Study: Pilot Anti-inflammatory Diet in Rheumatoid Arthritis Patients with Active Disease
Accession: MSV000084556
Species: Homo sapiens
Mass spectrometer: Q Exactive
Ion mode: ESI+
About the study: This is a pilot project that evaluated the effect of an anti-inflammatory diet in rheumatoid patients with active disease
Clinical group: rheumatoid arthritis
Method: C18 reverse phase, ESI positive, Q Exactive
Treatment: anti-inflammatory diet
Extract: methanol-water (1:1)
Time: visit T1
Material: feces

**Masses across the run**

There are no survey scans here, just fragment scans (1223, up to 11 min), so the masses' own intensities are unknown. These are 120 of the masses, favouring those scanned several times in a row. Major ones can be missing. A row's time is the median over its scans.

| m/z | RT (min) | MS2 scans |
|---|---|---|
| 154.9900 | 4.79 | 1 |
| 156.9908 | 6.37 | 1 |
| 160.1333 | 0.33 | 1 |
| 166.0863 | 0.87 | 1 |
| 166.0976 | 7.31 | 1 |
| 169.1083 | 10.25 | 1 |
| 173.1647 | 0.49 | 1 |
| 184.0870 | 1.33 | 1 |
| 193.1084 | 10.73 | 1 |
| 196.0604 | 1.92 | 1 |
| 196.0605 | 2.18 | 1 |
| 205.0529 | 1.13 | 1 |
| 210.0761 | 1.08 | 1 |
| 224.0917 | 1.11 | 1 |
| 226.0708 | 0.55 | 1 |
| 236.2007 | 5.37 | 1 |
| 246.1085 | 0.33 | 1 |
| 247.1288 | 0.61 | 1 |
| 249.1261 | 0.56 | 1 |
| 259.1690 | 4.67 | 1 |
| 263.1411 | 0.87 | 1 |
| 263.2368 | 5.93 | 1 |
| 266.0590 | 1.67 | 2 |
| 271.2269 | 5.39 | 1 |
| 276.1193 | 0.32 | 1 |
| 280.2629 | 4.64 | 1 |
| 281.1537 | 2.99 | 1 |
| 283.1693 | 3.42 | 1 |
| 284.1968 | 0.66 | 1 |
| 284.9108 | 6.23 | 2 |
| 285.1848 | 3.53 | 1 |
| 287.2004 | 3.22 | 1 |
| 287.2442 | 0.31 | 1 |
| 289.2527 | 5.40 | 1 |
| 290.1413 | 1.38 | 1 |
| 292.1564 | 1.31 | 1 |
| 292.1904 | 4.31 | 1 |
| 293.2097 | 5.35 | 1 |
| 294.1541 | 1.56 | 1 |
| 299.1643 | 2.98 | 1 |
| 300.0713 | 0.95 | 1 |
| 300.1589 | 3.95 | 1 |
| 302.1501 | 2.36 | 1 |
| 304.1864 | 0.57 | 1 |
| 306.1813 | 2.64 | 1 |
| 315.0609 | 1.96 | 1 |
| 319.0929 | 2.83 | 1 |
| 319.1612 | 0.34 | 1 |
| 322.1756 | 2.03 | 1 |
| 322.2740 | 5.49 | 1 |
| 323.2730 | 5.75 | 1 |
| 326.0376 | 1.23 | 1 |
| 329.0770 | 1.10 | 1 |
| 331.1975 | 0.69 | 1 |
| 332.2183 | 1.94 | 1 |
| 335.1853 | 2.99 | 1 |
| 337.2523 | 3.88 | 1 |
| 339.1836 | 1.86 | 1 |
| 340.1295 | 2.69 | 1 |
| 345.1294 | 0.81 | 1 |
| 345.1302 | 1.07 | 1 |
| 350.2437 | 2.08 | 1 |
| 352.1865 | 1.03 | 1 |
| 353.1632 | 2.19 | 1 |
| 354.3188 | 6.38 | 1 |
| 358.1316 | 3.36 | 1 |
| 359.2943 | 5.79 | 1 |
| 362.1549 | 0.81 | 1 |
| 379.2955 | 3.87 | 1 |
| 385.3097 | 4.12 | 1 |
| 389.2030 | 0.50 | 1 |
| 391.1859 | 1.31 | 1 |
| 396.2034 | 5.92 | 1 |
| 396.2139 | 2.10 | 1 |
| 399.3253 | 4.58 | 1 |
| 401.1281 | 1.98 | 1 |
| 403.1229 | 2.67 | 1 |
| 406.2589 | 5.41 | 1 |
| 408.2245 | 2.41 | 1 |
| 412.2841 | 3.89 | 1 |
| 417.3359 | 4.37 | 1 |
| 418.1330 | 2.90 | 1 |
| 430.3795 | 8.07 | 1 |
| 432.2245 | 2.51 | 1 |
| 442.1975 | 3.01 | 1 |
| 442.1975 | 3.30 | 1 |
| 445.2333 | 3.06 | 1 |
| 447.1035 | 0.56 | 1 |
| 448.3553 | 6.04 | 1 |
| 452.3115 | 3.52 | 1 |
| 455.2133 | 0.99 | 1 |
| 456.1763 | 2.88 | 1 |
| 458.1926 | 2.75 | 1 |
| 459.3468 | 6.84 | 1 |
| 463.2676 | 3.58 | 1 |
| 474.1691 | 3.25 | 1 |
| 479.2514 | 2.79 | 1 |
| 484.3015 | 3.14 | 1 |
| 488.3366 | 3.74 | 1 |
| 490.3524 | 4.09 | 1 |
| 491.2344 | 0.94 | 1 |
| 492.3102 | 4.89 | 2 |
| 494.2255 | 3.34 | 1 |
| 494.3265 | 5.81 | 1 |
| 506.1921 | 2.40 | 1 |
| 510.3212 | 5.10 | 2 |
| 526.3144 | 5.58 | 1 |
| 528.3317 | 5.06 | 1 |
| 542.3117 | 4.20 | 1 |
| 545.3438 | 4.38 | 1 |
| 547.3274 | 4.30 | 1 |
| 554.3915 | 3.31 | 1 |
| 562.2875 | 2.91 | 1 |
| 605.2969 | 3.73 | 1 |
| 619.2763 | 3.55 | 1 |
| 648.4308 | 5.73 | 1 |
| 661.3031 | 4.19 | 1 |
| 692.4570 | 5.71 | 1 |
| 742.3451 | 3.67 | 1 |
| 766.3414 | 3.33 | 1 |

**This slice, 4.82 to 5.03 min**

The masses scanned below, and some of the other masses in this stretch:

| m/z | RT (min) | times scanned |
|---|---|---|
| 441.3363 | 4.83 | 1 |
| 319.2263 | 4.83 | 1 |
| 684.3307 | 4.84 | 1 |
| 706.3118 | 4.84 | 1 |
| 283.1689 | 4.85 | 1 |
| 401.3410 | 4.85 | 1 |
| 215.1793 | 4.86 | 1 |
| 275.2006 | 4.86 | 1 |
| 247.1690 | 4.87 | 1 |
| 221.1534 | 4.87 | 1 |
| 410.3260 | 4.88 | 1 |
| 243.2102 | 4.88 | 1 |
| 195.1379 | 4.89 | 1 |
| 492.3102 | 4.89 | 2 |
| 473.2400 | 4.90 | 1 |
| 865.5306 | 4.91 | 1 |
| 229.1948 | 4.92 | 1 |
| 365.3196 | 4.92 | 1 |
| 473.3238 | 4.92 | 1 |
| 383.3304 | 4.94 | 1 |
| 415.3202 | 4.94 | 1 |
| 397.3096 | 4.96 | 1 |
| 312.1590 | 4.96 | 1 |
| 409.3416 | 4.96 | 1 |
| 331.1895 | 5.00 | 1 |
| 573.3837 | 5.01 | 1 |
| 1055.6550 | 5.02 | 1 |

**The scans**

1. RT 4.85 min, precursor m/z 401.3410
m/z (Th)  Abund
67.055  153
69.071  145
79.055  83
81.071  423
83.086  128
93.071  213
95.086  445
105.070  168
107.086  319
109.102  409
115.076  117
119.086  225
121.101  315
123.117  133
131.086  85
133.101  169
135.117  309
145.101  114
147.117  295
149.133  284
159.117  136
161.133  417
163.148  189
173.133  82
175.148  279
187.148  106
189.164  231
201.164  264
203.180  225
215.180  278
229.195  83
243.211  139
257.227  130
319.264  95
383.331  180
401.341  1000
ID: The ion is C27H45O2+.
Chance of each structure: CC(CCCC(CO)CO)C1CCC2C3C(O)CC4CC(O)CCC4(C)C3CCC12C as [M+H-2H2O]+ (20%); 3beta-Hydroxy-5beta-cholestan-26-oic acid, CC(CCCC(C)C1CCC2C3CCC4CC(O)CCC4(C)C3CCC12C)C(=O)O as [M+H-H2O]+ (7%); CC(CCCC(CO)CO)C1CCC2C3CC(O)C4CC(O)CCC4(C)C3CCC12C as [M+H-2H2O]+ (in silico) (4%); none of these (69%)
Assigned peaks: 67.055 C5H7+; 69.071 C5H9+; 79.055 C6H7+; 81.071 C6H9+; 83.086 C6H11+; 93.071 C7H9+; 95.086 C7H11+; 105.070 C8H9+; 107.086 C8H11+; 109.102 C8H13+; 115.076 C6H11O2+; 119.086 C9H11+; 121.101 C9H13+; 123.117 C9H15+; 131.086 C10H11+; 133.101 C10H13+; 135.117 C10H15+; 145.101 C11H13+; 147.117 C11H15+; 149.133 C11H17+; 159.117 C12H15+; 161.133 C12H17+; 163.148 C12H19+; 173.133 C13H17+; 175.148 C13H19+; 187.148 C14H19+; 189.164 C14H21+; 201.164 C15H21+; 203.180 C15H23+; 215.180 C16H23+; 229.195 C17H25+; 243.211 C18H27+; 257.227 C19H29+; 319.264 C21H35O2+; 383.331 C27H43O+; 401.341 precursor

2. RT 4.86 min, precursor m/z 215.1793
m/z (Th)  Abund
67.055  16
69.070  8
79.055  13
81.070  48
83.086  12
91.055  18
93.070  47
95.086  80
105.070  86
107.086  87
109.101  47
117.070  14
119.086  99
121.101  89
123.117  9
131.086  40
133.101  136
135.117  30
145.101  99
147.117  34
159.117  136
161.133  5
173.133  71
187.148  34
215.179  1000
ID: The ion is C16H23+.
Assigned peaks: 67.055 C5H7+; 69.070 C5H9+; 79.055 C6H7+; 81.070 C6H9+; 83.086 C6H11+; 91.055 C7H7+; 93.070 C7H9+; 95.086 C7H11+; 105.070 C8H9+; 107.086 C8H11+; 109.101 C8H13+; 117.070 C9H9+; 119.086 C9H11+; 121.101 C9H13+; 123.117 C9H15+; 131.086 C10H11+; 133.101 C10H13+; 135.117 C10H15+; 145.101 C11H13+; 147.117 C11H15+; 159.117 C12H15+; 173.133 C13H17+; 187.148 C14H19+; 215.179 precursor

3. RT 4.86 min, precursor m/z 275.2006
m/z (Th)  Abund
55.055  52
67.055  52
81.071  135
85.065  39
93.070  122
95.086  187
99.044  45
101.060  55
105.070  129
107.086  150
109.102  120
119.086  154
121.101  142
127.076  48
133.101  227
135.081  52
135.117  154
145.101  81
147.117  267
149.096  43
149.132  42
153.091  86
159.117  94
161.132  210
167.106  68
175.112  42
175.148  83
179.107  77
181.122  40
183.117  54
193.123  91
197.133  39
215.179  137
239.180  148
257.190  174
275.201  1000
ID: The ion is C18H27O2+. Likely class: Fatty Acyls.
Assigned peaks: 55.055 C4H7+; 67.055 C5H7+; 81.071 C6H9+; 85.065 C5H9O+; 93.070 C7H9+; 95.086 C7H11+; 99.044 C5H7O2+; 101.060 C5H9O2+; 105.070 C8H9+; 107.086 C8H11+; 109.102 C8H13+; 119.086 C9H11+; 121.101 C9H13+; 127.076 C7H11O2+; 133.101 C10H13+; 135.081 C9H11O+; 135.117 C10H15+; 145.101 C11H13+; 147.117 C11H15+; 149.096 C10H13O+; 149.132 C11H17+; 153.091 C9H13O2+; 159.117 C12H15+; 161.132 C12H17+; 167.106 C10H15O2+; 175.112 C12H15O+; 175.148 C13H19+; 179.107 C11H15O2+; 181.122 C11H17O2+; 193.123 C12H17O2+; 197.133 C15H17+; 215.179 C16H23+; 239.180 C18H23+; 257.190 C18H25O+; 275.201 precursor

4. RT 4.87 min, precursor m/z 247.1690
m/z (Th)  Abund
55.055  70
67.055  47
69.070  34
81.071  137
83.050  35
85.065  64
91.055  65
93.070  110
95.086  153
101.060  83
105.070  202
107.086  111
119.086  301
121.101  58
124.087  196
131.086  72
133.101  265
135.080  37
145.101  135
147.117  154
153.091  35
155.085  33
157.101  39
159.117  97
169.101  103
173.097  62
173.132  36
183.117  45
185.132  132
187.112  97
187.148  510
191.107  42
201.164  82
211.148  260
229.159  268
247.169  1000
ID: The ion is C16H23O2+.
Assigned peaks: 55.055 C4H7+; 67.055 C5H7+; 69.070 C5H9+; 81.071 C6H9+; 83.050 C5H7O+; 85.065 C5H9O+; 91.055 C7H7+; 93.070 C7H9+; 95.086 C7H11+; 101.060 C5H9O2+; 105.070 C8H9+; 107.086 C8H11+; 119.086 C9H11+; 121.101 C9H13+; 131.086 C10H11+; 133.101 C10H13+; 135.080 C9H11O+; 145.101 C11H13+; 147.117 C11H15+; 153.091 C9H13O2+; 157.101 C12H13+; 159.117 C12H15+; 169.101 C13H13+; 173.097 C12H13O+; 173.132 C13H17+; 183.117 C14H15+; 185.132 C14H17+; 187.112 C13H15O+; 187.148 C14H19+; 191.107 C12H15O2+; 201.164 C15H21+; 211.148 C16H19+; 229.159 C16H21O+; 247.169 precursor

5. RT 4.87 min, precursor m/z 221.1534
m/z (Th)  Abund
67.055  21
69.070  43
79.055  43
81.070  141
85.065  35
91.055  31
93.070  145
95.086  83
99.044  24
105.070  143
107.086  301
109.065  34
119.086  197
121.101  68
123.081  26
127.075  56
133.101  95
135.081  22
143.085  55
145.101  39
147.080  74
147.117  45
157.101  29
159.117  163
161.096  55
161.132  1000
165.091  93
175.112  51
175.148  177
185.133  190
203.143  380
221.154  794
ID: The ion is C14H21O2+.
Assigned peaks: 69.070 C5H9+; 79.055 C6H7+; 81.070 C6H9+; 93.070 C7H9+; 95.086 C7H11+; 105.070 C8H9+; 107.086 C8H11+; 119.086 C9H11+; 121.101 C9H13+; 127.075 C7H11O2+; 133.101 C10H13+; 143.085 C11H11+; 147.080 C10H11O+; 147.117 C11H15+; 159.117 C12H15+; 161.096 C11H13O+; 161.132 C12H17+; 165.091 C10H13O2+; 175.112 C12H15O+; 175.148 C13H19+; 185.133 C14H17+; 203.143 C14H19O+; 221.154 precursor

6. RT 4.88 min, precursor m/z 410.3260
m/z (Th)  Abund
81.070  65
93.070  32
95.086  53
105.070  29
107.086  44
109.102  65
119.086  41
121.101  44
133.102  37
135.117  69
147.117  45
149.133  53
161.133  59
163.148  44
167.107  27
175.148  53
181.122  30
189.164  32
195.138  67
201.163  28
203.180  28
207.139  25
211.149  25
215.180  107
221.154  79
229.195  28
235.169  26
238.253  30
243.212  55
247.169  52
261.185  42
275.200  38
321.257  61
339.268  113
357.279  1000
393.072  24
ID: ChenoDeoxyCholic acid, CC(CCC(=O)O)C1CCC2C3C(O)CC4CC(O)CCC4(C)C3CCC12C or a close isomer (C24H40O4, [M+NH4]+). Likely class: Steroids and steroid derivatives.
Assigned peaks: 81.070 C6H9+; 95.086 C7H11+; 107.086 C8H11+; 109.102 C8H13+; 119.086 C9H11+; 121.101 C9H13+; 135.117 C10H15+; 147.117 C11H15+; 149.133 C11H17+; 161.133 C12H17+; 163.148 C12H19+; 175.148 C13H19+; 195.138 C12H19O2+; 215.180 C16H23+; 221.154 C14H21O2+; 339.268 C24H35O+; 357.279 C24H37O2+

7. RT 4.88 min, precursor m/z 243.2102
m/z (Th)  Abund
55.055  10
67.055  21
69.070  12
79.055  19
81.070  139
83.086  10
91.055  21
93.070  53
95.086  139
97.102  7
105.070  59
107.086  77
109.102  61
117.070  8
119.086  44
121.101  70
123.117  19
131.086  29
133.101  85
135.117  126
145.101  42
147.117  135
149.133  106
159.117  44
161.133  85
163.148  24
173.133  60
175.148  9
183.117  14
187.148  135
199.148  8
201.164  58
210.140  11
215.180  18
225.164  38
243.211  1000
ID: The ion is C18H27+.
Assigned peaks: 55.055 C4H7+; 67.055 C5H7+; 69.070 C5H9+; 79.055 C6H7+; 81.070 C6H9+; 83.086 C6H11+; 91.055 C7H7+; 93.070 C7H9+; 95.086 C7H11+; 97.102 C7H13+; 105.070 C8H9+; 107.086 C8H11+; 109.102 C8H13+; 117.070 C9H9+; 119.086 C9H11+; 121.101 C9H13+; 123.117 C9H15+; 131.086 C10H11+; 133.101 C10H13+; 135.117 C10H15+; 145.101 C11H13+; 147.117 C11H15+; 149.133 C11H17+; 159.117 C12H15+; 161.133 C12H17+; 163.148 C12H19+; 173.133 C13H17+; 175.148 C13H19+; 187.148 C14H19+; 199.148 C15H19+; 201.164 C15H21+; 215.180 C16H23+; 243.211 precursor

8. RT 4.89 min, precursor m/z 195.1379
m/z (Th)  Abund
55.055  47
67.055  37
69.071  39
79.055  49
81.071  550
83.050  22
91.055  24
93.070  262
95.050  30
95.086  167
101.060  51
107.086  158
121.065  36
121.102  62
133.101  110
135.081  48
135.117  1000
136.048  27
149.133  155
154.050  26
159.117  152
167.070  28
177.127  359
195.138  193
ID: The ion is C12H19O2+.
Assigned peaks: 55.055 C4H7+; 79.055 C6H7+; 81.071 C6H9+; 93.070 C7H9+; 95.086 C7H11+; 101.060 C5H9O2+; 107.086 C8H11+; 121.102 C9H13+; 133.101 C10H13+; 135.081 C9H11O+; 135.117 C10H15+; 149.133 C11H17+; 159.117 C12H15+; 177.127 C12H17O+; 195.138 precursor

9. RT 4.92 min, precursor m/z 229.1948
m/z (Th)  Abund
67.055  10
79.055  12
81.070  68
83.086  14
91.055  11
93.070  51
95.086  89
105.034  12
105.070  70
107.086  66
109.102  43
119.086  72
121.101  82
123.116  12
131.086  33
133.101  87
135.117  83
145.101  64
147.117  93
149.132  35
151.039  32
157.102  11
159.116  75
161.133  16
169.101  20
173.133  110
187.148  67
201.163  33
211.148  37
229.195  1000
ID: The ion is C17H25+.
Assigned peaks: 67.055 C5H7+; 79.055 C6H7+; 81.070 C6H9+; 83.086 C6H11+; 91.055 C7H7+; 93.070 C7H9+; 95.086 C7H11+; 105.070 C8H9+; 107.086 C8H11+; 109.102 C8H13+; 119.086 C9H11+; 121.101 C9H13+; 123.116 C9H15+; 131.086 C10H11+; 133.101 C10H13+; 135.117 C10H15+; 145.101 C11H13+; 147.117 C11H15+; 149.132 C11H17+; 157.102 C12H13+; 159.116 C12H15+; 161.133 C12H17+; 173.133 C13H17+; 187.148 C14H19+; 201.163 C15H21+; 229.195 precursor

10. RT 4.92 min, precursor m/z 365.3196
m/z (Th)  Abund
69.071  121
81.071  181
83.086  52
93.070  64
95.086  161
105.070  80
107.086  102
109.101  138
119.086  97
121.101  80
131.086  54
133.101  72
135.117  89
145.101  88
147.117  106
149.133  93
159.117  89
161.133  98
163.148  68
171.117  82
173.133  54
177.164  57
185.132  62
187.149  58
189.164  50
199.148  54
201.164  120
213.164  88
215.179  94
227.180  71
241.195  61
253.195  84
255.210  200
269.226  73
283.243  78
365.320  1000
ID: The ion is C27H41+. Likely class: Steroids and steroid derivatives.
Assigned peaks: 69.071 C5H9+; 81.071 C6H9+; 83.086 C6H11+; 93.070 C7H9+; 95.086 C7H11+; 105.070 C8H9+; 107.086 C8H11+; 109.101 C8H13+; 119.086 C9H11+; 121.101 C9H13+; 131.086 C10H11+; 133.101 C10H13+; 135.117 C10H15+; 145.101 C11H13+; 147.117 C11H15+; 149.133 C11H17+; 159.117 C12H15+; 161.133 C12H17+; 163.148 C12H19+; 171.117 C13H15+; 173.133 C13H17+; 177.164 C13H21+; 185.132 C14H17+; 187.149 C14H19+; 189.164 C14H21+; 199.148 C15H19+; 201.164 C15H21+; 213.164 C16H21+; 215.179 C16H23+; 227.180 C17H23+; 241.195 C18H25+; 253.195 C19H25+; 255.210 C19H27+; 269.226 C20H29+; 283.243 C21H31+; 365.320 precursor

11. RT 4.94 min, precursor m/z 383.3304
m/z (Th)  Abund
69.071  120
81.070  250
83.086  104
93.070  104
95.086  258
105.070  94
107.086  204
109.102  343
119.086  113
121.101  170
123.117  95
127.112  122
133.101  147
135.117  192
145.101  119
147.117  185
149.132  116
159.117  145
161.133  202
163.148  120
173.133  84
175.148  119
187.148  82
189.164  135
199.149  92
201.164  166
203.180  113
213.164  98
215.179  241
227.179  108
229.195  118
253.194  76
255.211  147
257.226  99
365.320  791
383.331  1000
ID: The ion is C27H43O+.
Chance of each structure: CC(C)=CCCC(C)C1CCC2C3C(O)CC4CC(O)CCC4(C)C3CC(O)C12C as [M+H-2H2O]+ (6%); 7-dehydrodesmosterol, CC(C)=CCCC(C)C1CCC2C3=CC=C4CC(O)CCC4(C)C3CCC21C as [M+H]+ (4%); none of these (90%)
Assigned peaks: 69.071 C5H9+; 81.070 C6H9+; 83.086 C6H11+; 93.070 C7H9+; 95.086 C7H11+; 105.070 C8H9+; 107.086 C8H11+; 109.102 C8H13+; 119.086 C9H11+; 121.101 C9H13+; 123.117 C9H15+; 127.112 C8H15O+; 133.101 C10H13+; 135.117 C10H15+; 145.101 C11H13+; 147.117 C11H15+; 149.132 C11H17+; 159.117 C12H15+; 161.133 C12H17+; 163.148 C12H19+; 173.133 C13H17+; 175.148 C13H19+; 187.148 C14H19+; 189.164 C14H21+; 199.149 C15H19+; 201.164 C15H21+; 203.180 C15H23+; 213.164 C16H21+; 215.179 C16H23+; 227.179 C17H23+; 229.195 C17H25+; 253.194 C19H25+; 255.211 C19H27+; 257.226 C19H29+; 365.320 C27H41+; 383.331 precursor

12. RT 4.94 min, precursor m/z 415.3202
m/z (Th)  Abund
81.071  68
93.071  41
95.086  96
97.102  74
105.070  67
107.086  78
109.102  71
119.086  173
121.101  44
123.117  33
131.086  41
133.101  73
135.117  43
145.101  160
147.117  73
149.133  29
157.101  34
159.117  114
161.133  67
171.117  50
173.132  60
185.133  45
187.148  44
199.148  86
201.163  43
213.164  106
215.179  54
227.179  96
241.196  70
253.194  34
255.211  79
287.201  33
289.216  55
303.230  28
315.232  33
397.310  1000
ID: [M+H-2H2O]+ of trihydroxycholestanoic acid (C27H46O5); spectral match. CC(CCCC(C)C(=O)O)C1CCC2C3C(O)CC4CC(O)CCC4(C)C3CC(O)C12C. (Steroids and steroid derivatives).
Assigned peaks: 95.086 C7H11+; 105.070 C8H9+; 107.086 C8H11+; 109.102 C8H13+; 119.086 C9H11+; 121.101 C9H13+; 123.117 C9H15+; 131.086 C10H11+; 133.101 C10H13+; 135.117 C10H15+; 145.101 C11H13+; 147.117 C11H15+; 149.133 C11H17+; 157.101 C12H13+; 159.117 C12H15+; 161.133 C12H17+; 171.117 C13H15+; 173.132 C13H17+; 185.133 C14H17+; 187.148 C14H19+; 199.148 C15H19+; 201.163 C15H21+; 213.164 C16H21+; 215.179 C16H23+; 227.179 C17H23+; 241.196 C18H25+; 253.194 C19H25+; 255.211 C19H27+; 287.201 C19H27O2+; 289.216 C19H29O2+; 315.232 C21H31O2+; 397.310 C27H41O2+

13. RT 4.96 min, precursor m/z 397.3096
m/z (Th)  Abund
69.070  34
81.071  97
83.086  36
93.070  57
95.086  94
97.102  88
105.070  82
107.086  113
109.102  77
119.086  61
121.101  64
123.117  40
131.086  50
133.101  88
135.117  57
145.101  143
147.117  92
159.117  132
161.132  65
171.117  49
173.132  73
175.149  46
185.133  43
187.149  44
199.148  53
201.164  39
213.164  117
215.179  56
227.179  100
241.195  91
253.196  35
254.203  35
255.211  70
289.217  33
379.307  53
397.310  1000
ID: The ion is C27H41O2+. Likely class: Steroids and steroid derivatives.
Assigned peaks: 69.070 C5H9+; 81.071 C6H9+; 83.086 C6H11+; 93.070 C7H9+; 95.086 C7H11+; 97.102 C7H13+; 105.070 C8H9+; 107.086 C8H11+; 109.102 C8H13+; 119.086 C9H11+; 121.101 C9H13+; 123.117 C9H15+; 131.086 C10H11+; 133.101 C10H13+; 135.117 C10H15+; 145.101 C11H13+; 147.117 C11H15+; 159.117 C12H15+; 161.132 C12H17+; 171.117 C13H15+; 173.132 C13H17+; 175.149 C13H19+; 185.133 C14H17+; 187.149 C14H19+; 199.148 C15H19+; 201.164 C15H21+; 213.164 C16H21+; 215.179 C16H23+; 227.179 C17H23+; 241.195 C18H25+; 253.196 C19H25+; 254.203 C19H26+•; 255.211 C19H27+; 289.217 C19H29O2+; 397.310 precursor

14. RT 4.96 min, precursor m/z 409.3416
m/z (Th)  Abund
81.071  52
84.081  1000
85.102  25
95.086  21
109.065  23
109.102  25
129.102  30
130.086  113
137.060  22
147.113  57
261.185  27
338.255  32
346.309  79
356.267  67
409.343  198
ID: Likely formula C24H44N2O3 ([M+H]+, ion C24H45N2O3+).
Assigned peaks: 81.071 C6H9+; 84.081 C5H10N+; 130.086 C6H12NO2+; 147.113 C6H15N2O2+; 409.343 precursor

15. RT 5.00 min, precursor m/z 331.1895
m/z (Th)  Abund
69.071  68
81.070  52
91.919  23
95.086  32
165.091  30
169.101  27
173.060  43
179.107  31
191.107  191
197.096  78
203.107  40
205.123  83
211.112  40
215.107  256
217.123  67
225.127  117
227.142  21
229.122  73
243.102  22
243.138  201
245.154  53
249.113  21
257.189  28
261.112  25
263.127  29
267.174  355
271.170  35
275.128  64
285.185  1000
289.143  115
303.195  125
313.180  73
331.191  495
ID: Putatively carnosol (C20H26O4, [M+H]+): CC(C)c1cc2c(c(O)c1O)C13CCCC(C)(C)C1CC2OC3=O.
Assigned peaks: 165.091 C10H13O2+; 169.101 C13H13+; 173.060 C11H9O2+; 191.107 C12H15O2+; 197.096 C14H13O+; 203.107 C13H15O2+; 205.123 C13H17O2+; 211.112 C15H15O+; 215.107 C14H15O2+; 217.123 C14H17O2+; 225.127 C16H17O+; 229.122 C15H17O2+; 243.102 C15H15O3+; 243.138 C16H19O2+; 245.154 C16H21O2+; 249.113 C14H17O4+; 261.112 C15H17O4+; 263.127 C15H19O4+; 267.174 C19H23O+; 271.170 C18H23O2+; 275.128 C16H19O4+; 285.185 C19H25O2+; 289.143 C17H21O4+; 303.195 C19H27O3+; 313.180 C20H25O3+; 331.191 precursor

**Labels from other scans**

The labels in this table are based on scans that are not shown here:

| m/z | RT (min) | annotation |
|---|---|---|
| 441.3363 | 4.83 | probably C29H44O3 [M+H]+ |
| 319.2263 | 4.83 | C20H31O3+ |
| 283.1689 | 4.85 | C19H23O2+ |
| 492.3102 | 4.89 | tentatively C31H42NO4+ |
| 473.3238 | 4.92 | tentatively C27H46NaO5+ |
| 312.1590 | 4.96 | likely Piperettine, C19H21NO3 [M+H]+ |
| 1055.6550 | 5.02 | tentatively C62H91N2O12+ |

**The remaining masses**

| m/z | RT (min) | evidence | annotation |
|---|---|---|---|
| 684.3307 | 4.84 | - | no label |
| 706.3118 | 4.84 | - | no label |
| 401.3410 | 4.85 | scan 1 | C27H45O2+ |
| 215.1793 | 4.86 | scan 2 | C16H23+ |
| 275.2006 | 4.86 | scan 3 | C18H27O2+ |
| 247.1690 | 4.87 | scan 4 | C16H23O2+ |
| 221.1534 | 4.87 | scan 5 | C14H21O2+ |
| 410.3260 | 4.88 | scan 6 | ChenoDeoxyCholic acid or an isomer, C24H40O4 [M+NH4]+ |
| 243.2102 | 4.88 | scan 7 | C18H27+ |
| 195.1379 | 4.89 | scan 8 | C12H19O2+ |
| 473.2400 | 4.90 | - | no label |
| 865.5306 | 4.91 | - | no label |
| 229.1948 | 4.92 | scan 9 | C17H25+ |
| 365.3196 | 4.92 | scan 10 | C27H41+ |
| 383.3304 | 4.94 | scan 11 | C27H43O+ |
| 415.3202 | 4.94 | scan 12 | putatively trihydroxycholestanoic acid, C27H46O5 [M+H-2H2O]+ |
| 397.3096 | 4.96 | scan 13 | C27H41O2+ |
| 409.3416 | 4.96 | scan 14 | probably C24H44N2O3 [M+H]+ |
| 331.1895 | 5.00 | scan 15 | putatively carnosol, C20H26O4 [M+H]+ |
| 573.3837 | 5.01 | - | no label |